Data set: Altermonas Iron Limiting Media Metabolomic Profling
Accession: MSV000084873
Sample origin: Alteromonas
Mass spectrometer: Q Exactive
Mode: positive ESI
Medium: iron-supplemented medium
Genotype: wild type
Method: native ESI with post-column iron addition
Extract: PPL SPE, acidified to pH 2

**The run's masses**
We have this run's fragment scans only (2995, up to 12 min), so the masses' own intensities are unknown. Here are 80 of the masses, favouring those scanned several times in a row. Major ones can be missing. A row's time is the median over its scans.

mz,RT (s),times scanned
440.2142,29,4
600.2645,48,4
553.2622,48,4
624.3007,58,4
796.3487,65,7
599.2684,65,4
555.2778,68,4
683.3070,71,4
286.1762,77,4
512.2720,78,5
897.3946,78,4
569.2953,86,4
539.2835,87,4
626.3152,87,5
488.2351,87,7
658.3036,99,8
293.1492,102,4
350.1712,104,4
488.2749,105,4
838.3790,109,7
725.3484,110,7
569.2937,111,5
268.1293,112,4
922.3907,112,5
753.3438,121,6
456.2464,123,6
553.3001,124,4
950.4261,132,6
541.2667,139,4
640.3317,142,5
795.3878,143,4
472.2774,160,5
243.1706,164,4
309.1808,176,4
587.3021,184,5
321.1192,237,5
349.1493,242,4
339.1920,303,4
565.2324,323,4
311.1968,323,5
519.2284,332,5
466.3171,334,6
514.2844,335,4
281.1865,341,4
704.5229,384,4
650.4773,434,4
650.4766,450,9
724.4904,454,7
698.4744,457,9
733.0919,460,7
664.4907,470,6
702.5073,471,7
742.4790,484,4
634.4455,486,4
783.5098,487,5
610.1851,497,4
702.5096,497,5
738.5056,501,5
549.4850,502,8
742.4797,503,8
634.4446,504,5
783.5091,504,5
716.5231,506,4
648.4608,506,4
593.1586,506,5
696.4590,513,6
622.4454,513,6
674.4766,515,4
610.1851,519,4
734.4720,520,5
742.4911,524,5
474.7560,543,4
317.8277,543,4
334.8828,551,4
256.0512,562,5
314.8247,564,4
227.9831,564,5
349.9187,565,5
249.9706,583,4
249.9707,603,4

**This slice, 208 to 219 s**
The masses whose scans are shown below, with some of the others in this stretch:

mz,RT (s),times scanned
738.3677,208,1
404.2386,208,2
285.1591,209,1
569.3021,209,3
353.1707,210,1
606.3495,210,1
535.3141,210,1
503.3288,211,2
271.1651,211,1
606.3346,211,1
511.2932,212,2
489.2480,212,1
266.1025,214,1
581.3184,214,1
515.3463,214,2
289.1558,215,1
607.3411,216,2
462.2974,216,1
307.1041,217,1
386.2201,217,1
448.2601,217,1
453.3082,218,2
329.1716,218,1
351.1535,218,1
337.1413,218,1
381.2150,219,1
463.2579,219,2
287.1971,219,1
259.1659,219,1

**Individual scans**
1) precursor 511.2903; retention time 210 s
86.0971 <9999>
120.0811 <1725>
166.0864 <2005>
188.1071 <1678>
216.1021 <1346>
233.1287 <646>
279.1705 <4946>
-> Best ion formula, uncertain: C28H39N4O5+. (p = 0.73).
Peak formulas, by exact mass: 279.1705 C15H23N2O3+ | 233.1287 C13H17N2O2+ | 216.1021 C13H14NO2+ | 188.1071 C12H14NO+ | 166.0864 C9H12NO2+ | 120.0811 C8H10N+ | 86.0971 C5H12N+

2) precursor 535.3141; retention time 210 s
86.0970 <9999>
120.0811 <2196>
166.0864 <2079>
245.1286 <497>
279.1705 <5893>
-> Small ions: 120.0811 C8H10N+, 86.0970 C5H12N+. Possible markers: 120.0811 (phenylalanine immonium), 86.0970 (leucine or isoleucine immonium). Formula: undetermined. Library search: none.

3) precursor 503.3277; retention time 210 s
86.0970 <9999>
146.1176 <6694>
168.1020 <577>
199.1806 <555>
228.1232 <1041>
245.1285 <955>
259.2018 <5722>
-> Small ions: 146.1176 C7H16NO2+, 86.0970 C5H12N+. Possible markers: 86.0970 (leucine or isoleucine immonium). Formula: undetermined. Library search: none.

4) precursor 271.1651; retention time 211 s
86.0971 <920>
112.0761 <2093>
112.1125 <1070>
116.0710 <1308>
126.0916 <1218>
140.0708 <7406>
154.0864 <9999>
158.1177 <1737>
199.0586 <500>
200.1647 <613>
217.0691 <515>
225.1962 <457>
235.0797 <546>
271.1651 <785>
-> C13H23N2O4+; most likely C13H22N2O4 as [M+H]+. No structure assigned. (p = 0.93).
Peak formulas, by exact mass: 271.1651 C13H23N2O4+ precursor | 200.1647 C11H22NO2+ (loss of C2HNO2) | 158.1177 C8H16NO2+ | 154.0864 C8H12NO2+ | 140.0708 C7H10NO2+ | 126.0916 C7H12NO+ | 116.0710 C5H10NO2+ | 112.1125 C7H14N+ | 112.0761 C6H10NO+ | 86.0971 C5H12N+

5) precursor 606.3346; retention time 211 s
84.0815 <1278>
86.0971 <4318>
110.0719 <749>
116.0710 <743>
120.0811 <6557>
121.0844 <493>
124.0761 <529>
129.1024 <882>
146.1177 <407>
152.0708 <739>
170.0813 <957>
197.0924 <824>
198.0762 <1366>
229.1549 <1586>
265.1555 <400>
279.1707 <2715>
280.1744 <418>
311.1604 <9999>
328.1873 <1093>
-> Small ions: 170.0813 C8H12NO3+, 152.0708 C8H10NO2+, 129.1024 C6H13N2O+, 124.0761 C7H10NO+, 120.0811 C8H10N+, 116.0710 C5H10NO2+, 86.0971 C5H12N+, 84.0815 C5H10N+. Possible markers: 120.0811 (phenylalanine immonium), 86.0971 (leucine or isoleucine immonium). Formula: undetermined. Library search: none.

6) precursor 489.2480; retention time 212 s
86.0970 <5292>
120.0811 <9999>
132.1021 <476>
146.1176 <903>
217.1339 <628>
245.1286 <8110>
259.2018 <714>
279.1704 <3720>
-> The ion is C28H33N4O4+. A better scan would help confirm this. (p = 0.92).
Peak formulas, by exact mass: 279.1704 C15H23N2O3+ | 245.1286 C14H17N2O2+ | 217.1339 C13H17N2O+ | 146.1176 C7H16NO2+ | 132.1021 C6H14NO2+ | 120.0811 C8H10N+ | 86.0970 C5H12N+

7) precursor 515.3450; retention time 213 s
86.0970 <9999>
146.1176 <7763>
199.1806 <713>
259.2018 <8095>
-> Small ions: 146.1176 C7H16NO2+, 86.0970 C5H12N+. Possible markers: 86.0970 (leucine or isoleucine immonium). Formula: undetermined. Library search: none.

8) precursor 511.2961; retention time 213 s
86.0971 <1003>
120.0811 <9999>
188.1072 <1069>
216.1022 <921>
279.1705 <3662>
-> Small ions: 120.0811 C8H10N+, 86.0971 C5H12N+. Possible markers: 120.0811 (phenylalanine immonium). Formula candidates: C33H39N2O3+ 0.46; C25H43N4O5S+ 0.11. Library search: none.

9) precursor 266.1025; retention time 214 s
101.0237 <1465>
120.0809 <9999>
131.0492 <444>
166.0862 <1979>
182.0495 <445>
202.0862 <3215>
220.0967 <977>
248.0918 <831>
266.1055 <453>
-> [M+H]+ of C13H15NO5, probably N-succinyl-phenylalanine, O=C(O)CCC(=O)NC(Cc1ccccc1)C(=O)O. (p = 0.74). Class: Carboxylic acids and derivatives.
Candidates for C13H15NO5 [M+H]+, with the chance of each: 74% N-succinyl-phenylalanine, O=C(O)CCC(=O)NC(Cc1ccccc1)C(=O)O | 26% something else
Peak formulas, by exact mass: 266.1055 C13H16NO5+ precursor | 248.0918 C13H14NO4+ (loss of H2O) | 220.0967 C12H14NO3+ (loss of CH2O2) | 202.0862 C12H12NO2+ (loss of CH2O2 + H2O) | 166.0862 C9H12NO2+ | 131.0492 C9H7O+ | 120.0809 C8H10N+ phenylalanine immonium | 101.0237 C4H5O3+

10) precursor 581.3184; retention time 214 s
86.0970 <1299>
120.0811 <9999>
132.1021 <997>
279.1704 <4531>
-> Small ions: 132.1021 C6H14NO2+, 120.0811 C8H10N+, 86.0970 C5H12N+. Possible markers: 120.0811 (phenylalanine immonium). Formula candidates: C28H45N4O9+ 0.23. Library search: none.

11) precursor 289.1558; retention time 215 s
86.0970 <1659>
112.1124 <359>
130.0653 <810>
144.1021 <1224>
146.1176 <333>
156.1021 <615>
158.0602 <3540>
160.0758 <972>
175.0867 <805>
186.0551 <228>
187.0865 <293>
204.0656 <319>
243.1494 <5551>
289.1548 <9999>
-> C16H21N2O3+; most likely C16H20N2O3 as [M+H]+. No structure assigned. (p = 0.81).
Peak formulas, by exact mass: 289.1548 C16H21N2O3+ precursor | 243.1494 C15H19N2O+ (loss of CH2O2) | 204.0656 C11H10NO3+ (loss of C5H11N) | 187.0865 C11H11N2O+ | 186.0551 C11H8NO2+ | 175.0867 C10H11N2O+ | 160.0758 C10H10NO+ | 158.0602 C10H8NO+ | 156.1021 C8H14NO2+ | 146.1176 C7H16NO2+ | 144.1021 C7H14NO2+ | 130.0653 C9H8N+ | 112.1124 C7H14N+ | 86.0970 C5H12N+

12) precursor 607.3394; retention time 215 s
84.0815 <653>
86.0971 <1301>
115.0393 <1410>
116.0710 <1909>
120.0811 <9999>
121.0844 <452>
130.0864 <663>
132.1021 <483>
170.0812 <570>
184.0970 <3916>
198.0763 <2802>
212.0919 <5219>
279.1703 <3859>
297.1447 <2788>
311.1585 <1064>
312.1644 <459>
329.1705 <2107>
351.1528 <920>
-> Small ions: 170.0812 C8H12NO3+, 130.0864 C6H12NO2+, 120.0811 C8H10N+, 116.0710 C5H10NO2+, 115.0393 C5H7O3+, 86.0971 C5H12N+, 84.0815 C5H10N+. Possible markers: 120.0811 (phenylalanine immonium). Formula: undetermined. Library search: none.

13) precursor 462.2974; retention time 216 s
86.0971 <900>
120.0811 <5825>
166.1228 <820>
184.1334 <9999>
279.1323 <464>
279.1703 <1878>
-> Small ions: 166.1228 C10H16NO+, 120.0811 C8H10N+, 86.0971 C5H12N+. Possible markers: 120.0811 (phenylalanine immonium). Formula candidates: C25H40N3O5+ 0.30. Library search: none.

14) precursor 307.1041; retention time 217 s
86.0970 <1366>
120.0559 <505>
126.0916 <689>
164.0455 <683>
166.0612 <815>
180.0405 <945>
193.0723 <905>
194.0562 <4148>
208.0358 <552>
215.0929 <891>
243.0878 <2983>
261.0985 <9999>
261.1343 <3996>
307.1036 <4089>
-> C13H15N4O5+; most likely C13H14N4O5 as [M+H]+. No structure assigned. (p = 0.98).
Peak formulas, by exact mass: 307.1036 C13H15N4O5+ precursor | 261.0985 C12H13N4O3+ (loss of CH2O2) | 243.0878 C12H11N4O2+ (loss of CH2O2 + H2O) | 215.0929 C11H11N4O+ (loss of C2H4O4) | 208.0358 C8H6N3O4+ (loss of C5H9NO) | 194.0562 C8H8N3O3+ | 193.0723 C8H9N4O2+ | 180.0405 C7H6N3O3+ | 166.0612 C7H8N3O2+ | 164.0455 C7H6N3O2+ | 126.0916 C7H12NO+ | 120.0559 C6H6N3+

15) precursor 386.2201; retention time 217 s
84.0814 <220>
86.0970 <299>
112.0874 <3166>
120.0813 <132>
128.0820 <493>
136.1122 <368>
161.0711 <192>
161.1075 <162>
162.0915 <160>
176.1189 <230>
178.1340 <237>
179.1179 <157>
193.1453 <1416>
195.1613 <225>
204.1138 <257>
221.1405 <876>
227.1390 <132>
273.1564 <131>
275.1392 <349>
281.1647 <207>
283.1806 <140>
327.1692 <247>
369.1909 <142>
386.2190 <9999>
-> C20H28N5O3+; most likely C20H27N5O3 as [M+H]+. No structure assigned. (p = 0.75).
Peak formulas, by exact mass: 386.2190 C20H28N5O3+ precursor | 283.1806 C18H23N2O+ | 281.1647 C18H21N2O+ | 275.1392 C15H19N2O3+ | 227.1390 C11H19N2O3+ | 204.1138 C11H14N3O+ | 195.1613 C10H19N4+ | 193.1453 C10H17N4+ | 179.1179 C10H15N2O+ | 178.1340 C10H16N3+ | 176.1189 C10H14N3+ | 162.0915 C10H12NO+ | 161.1075 C10H13N2+ | 161.0711 C9H9N2O+ | 136.1122 C9H14N+ | 128.0820 C5H10N3O+ | 120.0813 C8H10N+ | 112.0874 C5H10N3+ | 86.0970 C5H12N+ | 84.0814 C5H10N+

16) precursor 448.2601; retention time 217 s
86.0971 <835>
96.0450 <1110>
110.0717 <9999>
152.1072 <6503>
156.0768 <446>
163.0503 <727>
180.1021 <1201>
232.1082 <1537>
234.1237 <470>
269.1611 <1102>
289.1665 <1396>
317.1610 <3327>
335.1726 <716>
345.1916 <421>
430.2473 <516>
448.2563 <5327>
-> Small ions: 152.1072 C9H14NO+, 110.0717 C5H8N3+, 96.0450 C5H6NO+, 86.0971 C5H12N+. Possible markers: 110.0717 (histidine immonium). Formula: undetermined. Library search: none.

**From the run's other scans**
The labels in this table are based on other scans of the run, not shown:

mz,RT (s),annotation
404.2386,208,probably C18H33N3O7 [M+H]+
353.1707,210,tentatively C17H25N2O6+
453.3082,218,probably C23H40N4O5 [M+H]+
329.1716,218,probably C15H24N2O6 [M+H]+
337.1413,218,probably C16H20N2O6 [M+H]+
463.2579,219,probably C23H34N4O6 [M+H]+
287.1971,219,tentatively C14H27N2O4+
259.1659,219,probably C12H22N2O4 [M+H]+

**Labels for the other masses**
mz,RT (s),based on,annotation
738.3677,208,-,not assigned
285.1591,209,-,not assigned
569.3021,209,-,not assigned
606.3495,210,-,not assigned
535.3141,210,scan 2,not assigned
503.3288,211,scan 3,not assigned
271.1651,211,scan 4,probably C13H22N2O4 [M+H]+
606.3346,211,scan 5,not assigned
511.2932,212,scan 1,tentatively C28H39N4O5+
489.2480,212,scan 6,probably C28H33N4O4+
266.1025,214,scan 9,"likely N-succinyl-phenylalanine, C13H15NO5 [M+H]+"
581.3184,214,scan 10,not assigned
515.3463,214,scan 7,not assigned
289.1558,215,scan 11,probably C16H20N2O3 [M+H]+
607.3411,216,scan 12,not assigned
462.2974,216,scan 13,not assigned
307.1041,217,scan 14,probably C13H14N4O5 [M+H]+
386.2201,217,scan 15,probably C20H27N5O3 [M+H]+
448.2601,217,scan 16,not assigned
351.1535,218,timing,probably [M+Na]+ of the molecule that gives 329.1716 (C15H24N2O6)
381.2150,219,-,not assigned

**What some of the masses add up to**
- At 218 s, 2 masses probably come from one molecule, C15H24N2O6: 329.1716 [M+H]+ and 351.1535 [M+Na]+.